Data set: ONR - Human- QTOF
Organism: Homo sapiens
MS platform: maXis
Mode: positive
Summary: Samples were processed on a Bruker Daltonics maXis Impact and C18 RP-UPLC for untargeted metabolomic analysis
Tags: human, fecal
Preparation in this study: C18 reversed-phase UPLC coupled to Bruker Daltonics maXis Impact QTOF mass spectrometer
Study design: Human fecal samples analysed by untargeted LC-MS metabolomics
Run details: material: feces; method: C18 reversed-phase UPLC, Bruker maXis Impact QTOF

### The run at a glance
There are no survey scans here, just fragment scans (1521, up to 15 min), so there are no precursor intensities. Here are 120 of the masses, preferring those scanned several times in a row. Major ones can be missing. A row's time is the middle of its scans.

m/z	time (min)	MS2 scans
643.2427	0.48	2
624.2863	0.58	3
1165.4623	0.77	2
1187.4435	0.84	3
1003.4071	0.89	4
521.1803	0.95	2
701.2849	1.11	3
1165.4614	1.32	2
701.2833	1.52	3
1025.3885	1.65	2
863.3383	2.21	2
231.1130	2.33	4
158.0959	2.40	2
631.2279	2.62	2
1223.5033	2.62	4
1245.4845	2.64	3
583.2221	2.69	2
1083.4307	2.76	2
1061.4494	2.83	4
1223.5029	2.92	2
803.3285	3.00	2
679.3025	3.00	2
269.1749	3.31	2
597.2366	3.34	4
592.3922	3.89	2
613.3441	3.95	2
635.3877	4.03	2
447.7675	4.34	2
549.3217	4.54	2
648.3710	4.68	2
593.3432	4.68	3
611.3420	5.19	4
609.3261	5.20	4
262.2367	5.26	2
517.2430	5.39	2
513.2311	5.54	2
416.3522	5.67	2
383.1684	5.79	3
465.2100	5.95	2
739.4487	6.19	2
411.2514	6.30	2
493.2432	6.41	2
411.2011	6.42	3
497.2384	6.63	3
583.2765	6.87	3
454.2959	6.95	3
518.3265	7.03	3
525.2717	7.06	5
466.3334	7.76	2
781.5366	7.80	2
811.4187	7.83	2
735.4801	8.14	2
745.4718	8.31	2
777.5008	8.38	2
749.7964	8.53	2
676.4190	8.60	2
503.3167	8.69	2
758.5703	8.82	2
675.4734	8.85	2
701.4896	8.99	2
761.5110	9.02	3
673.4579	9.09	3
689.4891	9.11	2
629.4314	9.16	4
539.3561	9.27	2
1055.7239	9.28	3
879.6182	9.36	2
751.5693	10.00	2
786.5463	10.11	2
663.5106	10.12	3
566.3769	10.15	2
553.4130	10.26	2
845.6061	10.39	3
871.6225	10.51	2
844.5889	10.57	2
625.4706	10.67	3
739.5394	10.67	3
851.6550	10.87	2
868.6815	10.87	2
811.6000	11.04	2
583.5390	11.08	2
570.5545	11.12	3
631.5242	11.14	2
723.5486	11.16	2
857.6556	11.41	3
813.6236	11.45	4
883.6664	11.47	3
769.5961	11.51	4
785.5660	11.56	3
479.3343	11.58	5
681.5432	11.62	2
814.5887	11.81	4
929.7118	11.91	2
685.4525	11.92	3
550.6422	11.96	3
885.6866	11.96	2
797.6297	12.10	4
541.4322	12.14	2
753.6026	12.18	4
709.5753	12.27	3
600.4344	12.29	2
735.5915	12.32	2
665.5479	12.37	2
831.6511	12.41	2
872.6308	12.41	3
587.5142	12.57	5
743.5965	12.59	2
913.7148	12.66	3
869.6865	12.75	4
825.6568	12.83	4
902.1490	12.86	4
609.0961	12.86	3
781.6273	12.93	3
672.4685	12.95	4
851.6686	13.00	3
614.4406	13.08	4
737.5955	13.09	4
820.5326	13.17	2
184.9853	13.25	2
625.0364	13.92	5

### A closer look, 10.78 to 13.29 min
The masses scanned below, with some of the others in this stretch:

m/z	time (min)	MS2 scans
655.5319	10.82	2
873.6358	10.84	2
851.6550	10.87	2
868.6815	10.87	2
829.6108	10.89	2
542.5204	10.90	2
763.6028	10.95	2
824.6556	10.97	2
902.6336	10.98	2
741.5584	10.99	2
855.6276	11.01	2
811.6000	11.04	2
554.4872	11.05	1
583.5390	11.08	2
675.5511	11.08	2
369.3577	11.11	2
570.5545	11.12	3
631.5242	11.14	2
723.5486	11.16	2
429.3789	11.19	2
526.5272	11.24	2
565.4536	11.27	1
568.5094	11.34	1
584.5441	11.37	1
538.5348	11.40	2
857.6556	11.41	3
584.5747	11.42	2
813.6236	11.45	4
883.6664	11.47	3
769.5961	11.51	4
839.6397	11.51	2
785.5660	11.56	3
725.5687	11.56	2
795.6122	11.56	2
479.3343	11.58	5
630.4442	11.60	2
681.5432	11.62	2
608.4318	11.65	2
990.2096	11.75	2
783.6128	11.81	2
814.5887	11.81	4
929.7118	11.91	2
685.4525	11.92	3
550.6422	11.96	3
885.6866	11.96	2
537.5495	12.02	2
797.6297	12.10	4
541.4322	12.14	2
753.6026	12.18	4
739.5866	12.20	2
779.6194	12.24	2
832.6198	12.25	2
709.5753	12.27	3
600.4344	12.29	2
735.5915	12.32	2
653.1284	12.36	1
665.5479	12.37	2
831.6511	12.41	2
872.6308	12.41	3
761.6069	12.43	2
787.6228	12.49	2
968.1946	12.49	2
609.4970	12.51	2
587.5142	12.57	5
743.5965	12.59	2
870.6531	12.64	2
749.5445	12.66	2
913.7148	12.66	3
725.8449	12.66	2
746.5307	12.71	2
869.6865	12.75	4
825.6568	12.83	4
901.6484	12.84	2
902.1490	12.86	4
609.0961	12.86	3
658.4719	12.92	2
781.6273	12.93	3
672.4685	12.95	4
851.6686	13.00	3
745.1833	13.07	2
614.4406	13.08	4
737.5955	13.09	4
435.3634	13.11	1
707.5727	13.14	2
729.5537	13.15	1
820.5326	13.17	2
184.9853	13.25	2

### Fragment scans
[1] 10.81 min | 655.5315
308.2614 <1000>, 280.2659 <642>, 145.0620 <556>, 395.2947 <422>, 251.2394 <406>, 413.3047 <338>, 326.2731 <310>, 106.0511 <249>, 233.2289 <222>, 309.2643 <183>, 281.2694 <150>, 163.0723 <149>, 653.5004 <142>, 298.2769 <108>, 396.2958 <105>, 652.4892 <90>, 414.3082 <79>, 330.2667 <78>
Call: Best ion formula, uncertain: C37H71N2O7+. This scan alone may not settle the call. Estimated probability 0.65.
Structure candidates for C37H70N2O7 [M+H]+, most likely first: CC(C)CCCCCCCCCCCC(=O)OC(CCCCCCCCCCCC(C)C)CC(=O)NCC(=O)NC(CO)C(=O)O 0.26; NAGlySer 15:0/17:0, CCCCCCCCCCCCCCC(=O)OC(CCCCCCCC)CCCCCCCC(=O)NCC(=O)NC(CO)C(=O)O 0.03; something else 0.71
Annotated peaks: 106.0511 = C3H8NO3+; 145.0620 = C5H9N2O3+; 163.0723 = C5H11N2O4+; 233.2289 = C17H29+; 251.2394 = C17H31O+; 280.2659 = C18H34NO+; 298.2769 = C18H36NO2+; 308.2614 = C19H34NO2+; 395.2947 = C22H39N2O4+; 413.3047 = C22H41N2O5+

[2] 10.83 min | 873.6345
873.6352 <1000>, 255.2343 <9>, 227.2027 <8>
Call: Ion C46H90NaO13+, likely [M+Na]+ of C46H90O13; structure open. This ion alone may not settle the call. Estimated probability 0.86.
Annotated peaks: 227.2027 = C14H27O2+; 255.2343 = C16H31O2+; 873.6352 = precursor

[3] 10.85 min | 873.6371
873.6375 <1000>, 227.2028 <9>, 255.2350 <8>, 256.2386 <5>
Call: Ion C46H90NaO13+, likely [M+Na]+ of C46H90O13; structure open. Estimated probability 0.82. Class: Glycerolipids. This ion alone may not settle the call.
Annotated peaks: 227.2028 = C14H27O2+; 255.2350 = C16H31O2+; 873.6375 = precursor

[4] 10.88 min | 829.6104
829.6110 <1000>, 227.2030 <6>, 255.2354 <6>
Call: Ion C44H86NaO12+, likely [M+Na]+ of C44H86O12; structure open. This ion alone may not settle the call. Estimated probability 0.84.
Annotated peaks: 227.2030 = C14H27O2+; 829.6110 = precursor

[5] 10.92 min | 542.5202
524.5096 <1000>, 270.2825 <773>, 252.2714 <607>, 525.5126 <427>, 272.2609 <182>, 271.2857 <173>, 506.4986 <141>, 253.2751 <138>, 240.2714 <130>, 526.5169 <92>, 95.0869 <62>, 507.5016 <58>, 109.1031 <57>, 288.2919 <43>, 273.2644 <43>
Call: Ion C33H68NO4+, likely [M+H]+ of C33H67NO4; structure open. This scan alone may not settle the call. Estimated probability 0.91.
Annotated peaks: 95.0869 = C7H11+; 109.1031 = C8H13+; 240.2714 = C16H34N+; 252.2714 = C17H34N+; 270.2825 = C17H36NO+; 272.2609 = C16H34NO2+; 288.2919 = C17H38NO2+; 506.4986 = C33H64NO2+ (2 H2O lost); 524.5096 = C33H66NO3+ (H2O lost)

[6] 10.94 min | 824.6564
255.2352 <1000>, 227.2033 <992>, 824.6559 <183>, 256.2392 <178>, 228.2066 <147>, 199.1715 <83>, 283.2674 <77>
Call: Elutes with scan 4, and the two masses fit one molecule, C44H86O12, as [M+Na]+ there and [M+NH4]+ here. The ion is then C44H90NO12+.

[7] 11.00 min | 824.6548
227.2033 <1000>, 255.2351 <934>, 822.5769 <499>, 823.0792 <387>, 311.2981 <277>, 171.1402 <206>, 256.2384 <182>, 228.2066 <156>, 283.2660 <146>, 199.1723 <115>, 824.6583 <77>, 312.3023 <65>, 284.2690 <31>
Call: Elutes with scan 4, and the two masses fit one molecule, C44H86O12, as [M+Na]+ there and [M+NH4]+ here. The ion is then C44H90NO12+.
Structure candidates for C44H86O12 [M+NH4]+, most likely first: CCCCCCCCCCCCCC(=O)OCCOCCOCCOCCOCCOCCOCCOCCOCCOC(=O)CCCCCCCCCCC (in silico) 0.17; something else 0.83
Annotated peaks: 171.1402 = C10H19O2+; 227.2033 = C14H27O2+; 255.2351 = C16H31O2+; 283.2660 = C18H35O2+; 311.2981 = C20H39O2+

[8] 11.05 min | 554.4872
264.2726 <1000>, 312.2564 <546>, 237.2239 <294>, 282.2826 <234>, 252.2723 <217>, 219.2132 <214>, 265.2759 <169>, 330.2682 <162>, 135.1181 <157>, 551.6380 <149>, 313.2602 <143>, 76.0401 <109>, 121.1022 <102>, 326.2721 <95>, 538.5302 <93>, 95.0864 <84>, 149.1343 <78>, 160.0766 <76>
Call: Small ions: 149.1343 C11H17+, 135.1181 C10H15+, 121.1022 C9H13+, 95.0864 C7H11+, 76.0401 C2H6NO2+. No confident formula. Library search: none.

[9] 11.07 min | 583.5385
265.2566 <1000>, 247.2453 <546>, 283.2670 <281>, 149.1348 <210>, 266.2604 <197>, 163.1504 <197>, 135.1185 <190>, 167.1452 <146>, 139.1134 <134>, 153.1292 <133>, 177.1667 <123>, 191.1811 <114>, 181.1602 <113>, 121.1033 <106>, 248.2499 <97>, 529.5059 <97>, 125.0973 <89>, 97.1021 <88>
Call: Ion formula C36H71O5+; adduct and structure open. This scan alone may not settle the call. Much of the strong signal is not assigned to this ion.

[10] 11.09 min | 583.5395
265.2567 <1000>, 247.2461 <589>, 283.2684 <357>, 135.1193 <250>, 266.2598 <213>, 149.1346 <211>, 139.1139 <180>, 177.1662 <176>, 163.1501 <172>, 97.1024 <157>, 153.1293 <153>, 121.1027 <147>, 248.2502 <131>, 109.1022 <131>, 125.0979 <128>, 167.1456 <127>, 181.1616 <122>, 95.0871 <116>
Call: Small ions: 163.1501 C12H19+, 153.1293 C10H17O+, 125.0979 C8H13O+, 121.1027 C9H13+, 109.1022 C8H13+, 97.1024 C7H13+, 95.0871 C7H11+. No confident formula. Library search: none.

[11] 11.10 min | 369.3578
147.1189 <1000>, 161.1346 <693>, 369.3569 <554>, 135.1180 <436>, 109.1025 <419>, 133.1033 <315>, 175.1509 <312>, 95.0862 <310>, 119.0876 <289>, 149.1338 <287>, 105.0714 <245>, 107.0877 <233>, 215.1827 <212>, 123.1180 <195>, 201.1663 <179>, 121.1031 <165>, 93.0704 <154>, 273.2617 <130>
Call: Small ions: 149.1338 C11H17+, 135.1180 C10H15+, 123.1180 C9H15+, 121.1031 C9H13+, 109.1025 C8H13+, 95.0862 C7H11+. No confident formula. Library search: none.

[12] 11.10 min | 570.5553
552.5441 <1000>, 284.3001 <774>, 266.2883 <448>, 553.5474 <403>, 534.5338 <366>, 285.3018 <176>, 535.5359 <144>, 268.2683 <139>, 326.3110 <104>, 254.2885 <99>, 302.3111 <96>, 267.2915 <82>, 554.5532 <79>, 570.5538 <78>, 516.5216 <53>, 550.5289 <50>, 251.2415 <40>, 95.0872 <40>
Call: Precursor loses H2O to 552.5441, 2 H2O to 534.5338. No confident formula. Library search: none.

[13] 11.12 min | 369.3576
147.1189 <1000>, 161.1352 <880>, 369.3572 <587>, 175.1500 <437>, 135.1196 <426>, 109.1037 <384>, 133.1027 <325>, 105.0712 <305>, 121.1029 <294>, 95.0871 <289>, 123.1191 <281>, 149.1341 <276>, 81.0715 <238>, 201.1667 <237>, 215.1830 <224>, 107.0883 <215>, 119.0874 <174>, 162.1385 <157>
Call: Small ions: 149.1341 C11H17+, 121.1029 C9H13+, 95.0871 C7H11+, 81.0715 C6H9+. No confident formula. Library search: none.

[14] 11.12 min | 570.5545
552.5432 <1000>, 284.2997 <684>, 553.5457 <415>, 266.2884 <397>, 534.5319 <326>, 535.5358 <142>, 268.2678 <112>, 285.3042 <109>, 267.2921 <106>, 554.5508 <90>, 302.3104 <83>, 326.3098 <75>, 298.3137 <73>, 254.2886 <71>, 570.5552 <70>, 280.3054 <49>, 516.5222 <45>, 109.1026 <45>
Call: Best ion formula, uncertain: C35H72NO4+. This scan alone may not settle the call.

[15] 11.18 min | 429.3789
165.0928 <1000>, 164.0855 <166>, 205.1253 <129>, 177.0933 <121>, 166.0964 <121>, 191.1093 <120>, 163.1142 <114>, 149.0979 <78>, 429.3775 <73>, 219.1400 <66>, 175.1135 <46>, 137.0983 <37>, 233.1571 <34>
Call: Best ion formula, uncertain: C29H49O2+. Estimated probability 0.69.
Structure candidates for C29H48O2 [M+H]+, most likely first: C=C(C)CCCC(C)CCCC(C)CCCC1(C)CCc2c(C)c(O)c(C)c(C)c2O1 0.24; something else 0.76
Annotated peaks: 149.0979 = C10H13O+; 165.0928 = C10H13O2+; 175.1135 = C12H15O+; 177.0933 = C11H13O2+; 219.1400 = C14H19O2+; 429.3775 = precursor

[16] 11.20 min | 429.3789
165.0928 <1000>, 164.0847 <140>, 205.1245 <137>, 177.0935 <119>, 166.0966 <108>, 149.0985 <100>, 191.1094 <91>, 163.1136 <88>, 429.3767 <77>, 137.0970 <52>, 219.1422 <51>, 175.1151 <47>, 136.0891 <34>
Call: Best ion formula, uncertain: C29H49O2+. Estimated probability 0.69.
Structure candidates for C29H48O2 [M+H]+, most likely first: C=C(C)CCCC(C)CCCC(C)CCCC1(C)CCc2c(C)c(O)c(C)c(C)c2O1 0.24; something else 0.76
Annotated peaks: 137.0970 = C9H13O+; 163.1136 = C11H15O+; 165.0928 = C10H13O2+; 205.1245 = C13H17O2+; 429.3767 = precursor

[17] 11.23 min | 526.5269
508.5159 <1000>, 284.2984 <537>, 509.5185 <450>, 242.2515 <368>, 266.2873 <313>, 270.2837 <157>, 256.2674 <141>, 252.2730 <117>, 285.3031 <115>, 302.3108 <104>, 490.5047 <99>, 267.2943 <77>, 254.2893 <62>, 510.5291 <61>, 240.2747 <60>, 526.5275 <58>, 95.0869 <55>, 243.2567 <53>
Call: Best ion formula, uncertain: C32H68N3O2+. This ion alone may not settle the call. Estimated probability 0.55.
Annotated peaks: 95.0869 = C7H11+; 266.2873 = C18H36N+; 284.2984 = C18H38NO+; 490.5047 = C32H64N3+ (2 H2O lost); 508.5159 = C32H66N3O+ (H2O lost); 526.5275 = precursor

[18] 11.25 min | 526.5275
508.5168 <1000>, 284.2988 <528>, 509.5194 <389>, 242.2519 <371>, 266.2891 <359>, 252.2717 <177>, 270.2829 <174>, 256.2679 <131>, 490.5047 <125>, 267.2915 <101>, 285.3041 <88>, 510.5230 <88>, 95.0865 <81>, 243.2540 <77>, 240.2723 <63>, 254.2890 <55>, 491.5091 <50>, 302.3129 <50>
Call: Precursor loses H2O to 508.5168, 2 H2O to 490.5047. Small ions: 95.0865 C7H11+. No confident formula. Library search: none.

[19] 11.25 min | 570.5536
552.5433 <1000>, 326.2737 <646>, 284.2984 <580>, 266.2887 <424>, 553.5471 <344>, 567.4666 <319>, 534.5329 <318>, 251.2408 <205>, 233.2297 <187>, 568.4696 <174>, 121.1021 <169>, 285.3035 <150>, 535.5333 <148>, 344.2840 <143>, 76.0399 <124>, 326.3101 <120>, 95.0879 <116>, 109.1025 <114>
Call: Best ion formula, uncertain: C35H72NO4+. This scan alone may not settle the call.

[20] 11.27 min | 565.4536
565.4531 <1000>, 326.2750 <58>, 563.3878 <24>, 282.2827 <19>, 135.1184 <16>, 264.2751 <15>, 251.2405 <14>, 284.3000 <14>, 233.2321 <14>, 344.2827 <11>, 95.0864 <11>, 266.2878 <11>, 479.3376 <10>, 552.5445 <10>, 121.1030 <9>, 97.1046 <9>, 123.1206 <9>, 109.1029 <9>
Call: Small ions: 135.1184 C10H15+, 121.1030 C9H13+, 109.1029 C8H13+, 95.0864 C7H11+. No confident formula. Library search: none.

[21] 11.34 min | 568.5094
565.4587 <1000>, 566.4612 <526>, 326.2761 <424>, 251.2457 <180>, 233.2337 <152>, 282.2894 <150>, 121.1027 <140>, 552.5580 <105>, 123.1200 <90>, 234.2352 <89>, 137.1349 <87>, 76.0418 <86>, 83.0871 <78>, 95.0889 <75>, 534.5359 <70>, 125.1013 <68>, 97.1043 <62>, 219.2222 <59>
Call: Small ions: 121.1027 C9H13+, 83.0871 C6H11+. No confident formula. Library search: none.

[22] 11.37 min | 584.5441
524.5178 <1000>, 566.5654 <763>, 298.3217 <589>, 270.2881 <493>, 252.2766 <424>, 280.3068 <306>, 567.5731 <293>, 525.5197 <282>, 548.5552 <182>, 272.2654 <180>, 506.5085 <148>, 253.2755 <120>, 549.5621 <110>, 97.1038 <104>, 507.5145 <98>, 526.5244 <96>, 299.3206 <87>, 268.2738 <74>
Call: Precursor loses C2H4O2 to 524.5178. No confident formula. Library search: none.

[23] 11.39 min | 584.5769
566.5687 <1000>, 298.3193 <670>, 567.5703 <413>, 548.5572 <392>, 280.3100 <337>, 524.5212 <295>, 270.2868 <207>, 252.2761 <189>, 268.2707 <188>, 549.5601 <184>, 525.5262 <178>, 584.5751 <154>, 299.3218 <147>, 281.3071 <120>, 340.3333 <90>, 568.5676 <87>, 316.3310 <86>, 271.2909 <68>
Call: Precursor loses H2O to 566.5687, 2 H2O to 548.5572. No confident formula. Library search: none.

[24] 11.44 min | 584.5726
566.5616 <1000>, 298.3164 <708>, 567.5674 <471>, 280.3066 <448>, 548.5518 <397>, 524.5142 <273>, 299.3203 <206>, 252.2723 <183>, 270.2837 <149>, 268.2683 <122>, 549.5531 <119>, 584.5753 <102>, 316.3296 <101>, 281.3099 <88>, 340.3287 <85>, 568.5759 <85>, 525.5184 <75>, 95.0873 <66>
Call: Precursor loses H2O to 566.5616, 2 H2O to 548.5518. Small ions: 95.0873 C7H11+. No confident formula. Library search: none.

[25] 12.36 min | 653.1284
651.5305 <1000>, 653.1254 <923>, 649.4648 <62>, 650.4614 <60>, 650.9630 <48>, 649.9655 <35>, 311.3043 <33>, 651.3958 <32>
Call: Reads as inorganic or metal-containing ion. Estimated probability 0.80.

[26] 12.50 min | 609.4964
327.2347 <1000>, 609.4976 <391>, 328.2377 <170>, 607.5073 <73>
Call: Candidate ion formulas, none certain: C33H69O9+, score 0.11. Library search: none.

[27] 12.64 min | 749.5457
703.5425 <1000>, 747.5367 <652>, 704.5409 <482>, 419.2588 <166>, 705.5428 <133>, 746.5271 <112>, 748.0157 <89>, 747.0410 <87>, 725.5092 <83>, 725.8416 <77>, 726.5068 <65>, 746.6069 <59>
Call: Precursor loses CH2O2 to 703.5425. Candidate ion formulas, none certain: C46H73N2O6+, score 0.17. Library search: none.

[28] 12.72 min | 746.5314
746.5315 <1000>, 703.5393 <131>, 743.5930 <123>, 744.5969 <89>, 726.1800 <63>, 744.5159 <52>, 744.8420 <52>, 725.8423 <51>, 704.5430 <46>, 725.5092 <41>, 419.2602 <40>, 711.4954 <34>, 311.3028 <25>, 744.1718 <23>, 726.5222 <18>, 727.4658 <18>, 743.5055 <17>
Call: Precursor loses HF to 726.5222, H2O + NH3 to 711.4954. No confident formula. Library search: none.

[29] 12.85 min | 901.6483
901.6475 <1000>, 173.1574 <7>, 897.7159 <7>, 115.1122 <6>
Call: Best ion formula, uncertain: C50H90N2NaO10+.

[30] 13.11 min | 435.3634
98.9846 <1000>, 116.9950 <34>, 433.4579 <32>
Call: Tentatively Tris(2-ethylhexyl)phosphate, CCCCC(CC)COP(=O)(OCC(CC)CCCC)OCC(CC)CCCC or a related isomer (C24H51O4P, [M+H]+). Estimated probability 0.57. Class: Organic phosphoric acids and derivatives.
Structure candidates for C24H51O4P [M+H]+, most likely first: Tris(2-ethylhexyl)phosphate, CCCCC(CC)COP(=O)(OCC(CC)CCCC)OCC(CC)CCCC 0.44; something else 0.56
Annotated peaks: 98.9846 = H4O4P+

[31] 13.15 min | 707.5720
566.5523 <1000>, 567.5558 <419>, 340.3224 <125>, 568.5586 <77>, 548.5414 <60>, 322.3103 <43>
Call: Lipid PE-Cer 36:0;O3 (C38H79N2O7P, [M+H]+); chains and positions are not fixed. Estimated probability 0.95.
Annotated peaks: 322.3103 = C21H40NO+; 340.3224 = C21H42NO2+; 548.5414 = C36H70NO2+; 566.5523 = C36H72NO3+ (C2H8NO4P lost)

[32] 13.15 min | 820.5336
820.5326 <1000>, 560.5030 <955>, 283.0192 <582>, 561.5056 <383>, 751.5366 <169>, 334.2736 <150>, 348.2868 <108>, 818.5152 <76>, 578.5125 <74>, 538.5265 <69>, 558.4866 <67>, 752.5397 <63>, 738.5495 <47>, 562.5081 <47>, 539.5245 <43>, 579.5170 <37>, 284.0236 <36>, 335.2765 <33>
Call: Ion C40H80NNaO12P+, likely [M+Na]+ of C40H80NO12P; structure open. Estimated probability 0.85.
Annotated peaks: 539.5245 = C38H67O+; 558.4866 = C34H65NNaO3+; 820.5326 = precursor

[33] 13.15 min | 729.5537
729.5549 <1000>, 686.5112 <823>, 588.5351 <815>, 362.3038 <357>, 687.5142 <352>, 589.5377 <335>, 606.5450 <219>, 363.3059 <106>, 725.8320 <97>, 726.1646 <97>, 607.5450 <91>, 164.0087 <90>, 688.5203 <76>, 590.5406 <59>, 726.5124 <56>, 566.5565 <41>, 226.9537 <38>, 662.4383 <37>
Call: Appears at about the same time as scan 31, and the two masses fit one molecule, C38H79N2O7P, as [M+H]+ there and [M+Na]+ here. Probably PE-Cer 36:0;O3, C38H79N2O7P, as [M+Na]+. Estimated probability 0.87.
Annotated peaks: 164.0087 = C2H8NNaO4P+; 588.5351 = C36H71NNaO3+ (C2H8NO4P lost); 606.5450 = C36H73NNaO4+ (C2H6NO3P lost); 686.5112 = C36H74NNaO7P+ (C2H5N lost); 729.5549 = precursor

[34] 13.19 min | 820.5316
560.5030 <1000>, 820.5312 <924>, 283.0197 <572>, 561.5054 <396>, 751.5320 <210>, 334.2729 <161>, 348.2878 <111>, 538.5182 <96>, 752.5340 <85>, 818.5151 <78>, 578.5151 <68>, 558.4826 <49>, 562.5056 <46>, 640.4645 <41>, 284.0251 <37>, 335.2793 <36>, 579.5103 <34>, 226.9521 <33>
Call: Ion C40H80NNaO12P+, likely [M+Na]+ of C40H80NO12P; structure open. Estimated probability 0.84.
Annotated peaks: 538.5182 = C34H68NO3+; 820.5312 = precursor

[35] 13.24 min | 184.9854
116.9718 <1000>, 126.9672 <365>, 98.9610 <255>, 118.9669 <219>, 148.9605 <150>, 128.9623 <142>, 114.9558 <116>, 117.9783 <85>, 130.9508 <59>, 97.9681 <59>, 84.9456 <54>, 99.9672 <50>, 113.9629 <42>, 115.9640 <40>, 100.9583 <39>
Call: Reads as inorganic or metal-containing ion. Estimated probability 0.80.

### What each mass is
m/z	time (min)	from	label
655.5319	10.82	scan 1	tentatively C37H71N2O7+
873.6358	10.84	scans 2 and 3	probably C46H90O13 [M+Na]+
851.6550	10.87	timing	probably [M+H]+ of the molecule that gives 873.6358 (C46H90O13)
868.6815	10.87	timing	probably [M+NH4]+ of the molecule that gives 873.6358 (C46H90O13)
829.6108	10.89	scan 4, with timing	probably [M+Na]+ of the molecule that gives 824.6556 (C44H86O12)
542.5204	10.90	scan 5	probably C33H67NO4 [M+H]+
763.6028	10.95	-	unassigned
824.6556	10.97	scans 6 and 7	probably C44H86O12 [M+NH4]+
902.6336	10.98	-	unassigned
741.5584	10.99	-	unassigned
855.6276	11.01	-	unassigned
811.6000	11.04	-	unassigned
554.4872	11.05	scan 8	unassigned
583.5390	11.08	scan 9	probably C36H71O5+ (the spectrum may be mixed)
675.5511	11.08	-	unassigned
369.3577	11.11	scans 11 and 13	unassigned
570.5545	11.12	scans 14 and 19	tentatively C35H72NO4+
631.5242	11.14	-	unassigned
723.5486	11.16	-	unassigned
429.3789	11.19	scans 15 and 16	tentatively C29H49O2+
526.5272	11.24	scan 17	tentatively C32H68N3O2+
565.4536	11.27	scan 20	unassigned
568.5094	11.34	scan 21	unassigned
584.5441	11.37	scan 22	unassigned
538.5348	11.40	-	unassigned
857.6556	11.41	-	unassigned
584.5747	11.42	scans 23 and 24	unassigned
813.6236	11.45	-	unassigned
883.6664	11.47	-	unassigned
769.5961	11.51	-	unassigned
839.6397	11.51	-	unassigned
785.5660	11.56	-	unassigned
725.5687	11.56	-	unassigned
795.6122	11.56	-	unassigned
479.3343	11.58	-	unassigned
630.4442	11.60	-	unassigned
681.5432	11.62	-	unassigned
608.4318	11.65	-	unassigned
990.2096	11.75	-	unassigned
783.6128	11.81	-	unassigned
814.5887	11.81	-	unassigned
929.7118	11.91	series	probably a PEG-type polymer or detergent, one of a series with steps of C2H4O
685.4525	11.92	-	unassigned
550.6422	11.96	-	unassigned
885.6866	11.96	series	probably a PEG-type polymer or detergent, one of a series with steps of C2H4O
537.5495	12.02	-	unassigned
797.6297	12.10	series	probably a PEG-type polymer or detergent, one of a series with steps of C2H4O
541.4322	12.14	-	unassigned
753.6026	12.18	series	probably a PEG-type polymer or detergent, one of a series with steps of C2H4O
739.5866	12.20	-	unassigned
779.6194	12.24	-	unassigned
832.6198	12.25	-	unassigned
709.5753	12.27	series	probably a PEG-type polymer or detergent, one of a series with steps of C2H4O
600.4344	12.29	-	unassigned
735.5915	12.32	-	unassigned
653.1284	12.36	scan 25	probably an inorganic or metal-containing ion
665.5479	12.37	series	probably a PEG-type polymer or detergent, one of a series with steps of C2H4O
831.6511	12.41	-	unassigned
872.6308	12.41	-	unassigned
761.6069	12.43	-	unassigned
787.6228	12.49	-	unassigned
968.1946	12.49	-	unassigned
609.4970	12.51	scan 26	unassigned
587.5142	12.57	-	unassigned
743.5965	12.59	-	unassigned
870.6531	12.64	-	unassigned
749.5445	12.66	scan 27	unassigned
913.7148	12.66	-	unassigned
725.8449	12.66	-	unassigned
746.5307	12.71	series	probably a PEG-type polymer or detergent, one of a series with steps of C2H4O
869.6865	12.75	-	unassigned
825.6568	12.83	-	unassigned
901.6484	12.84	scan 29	tentatively C50H90N2NaO10+
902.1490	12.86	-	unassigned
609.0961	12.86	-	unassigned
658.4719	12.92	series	probably a PEG-type polymer or detergent, one of a series with steps of C2H4O
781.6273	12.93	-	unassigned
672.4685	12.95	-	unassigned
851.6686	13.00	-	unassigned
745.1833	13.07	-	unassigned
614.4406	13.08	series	probably a PEG-type polymer or detergent, one of a series with steps of C2H4O
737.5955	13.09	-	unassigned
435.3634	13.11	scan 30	tentatively Tris(2-ethylhexyl)phosphate or an isomer, C24H51O4P [M+H]+, usually a lab contaminant
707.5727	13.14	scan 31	PE-Cer 36:0;O3, C38H79N2O7P [M+H]+
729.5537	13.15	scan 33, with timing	probably [M+Na]+ of the molecule that gives 707.5727 (PE-Cer 36:0;O3)
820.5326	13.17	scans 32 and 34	probably C40H80NO12P [M+Na]+
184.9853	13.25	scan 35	probably an inorganic or metal-containing ion

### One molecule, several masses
- At 10.84 min, 3 masses probably come from one molecule, C46H90O13: 873.6358 [M+Na]+, 851.6550 [M+H]+ and 868.6815 [M+NH4]+.
- At 10.97 min, 2 masses probably come from one molecule, C44H86O12: 824.6556 [M+NH4]+ and 829.6108 [M+Na]+.
- At 13.14 min, 2 masses probably come from one molecule, PE-Cer 36:0;O3 (C38H79N2O7P): 707.5727 [M+H]+ and 729.5537 [M+Na]+.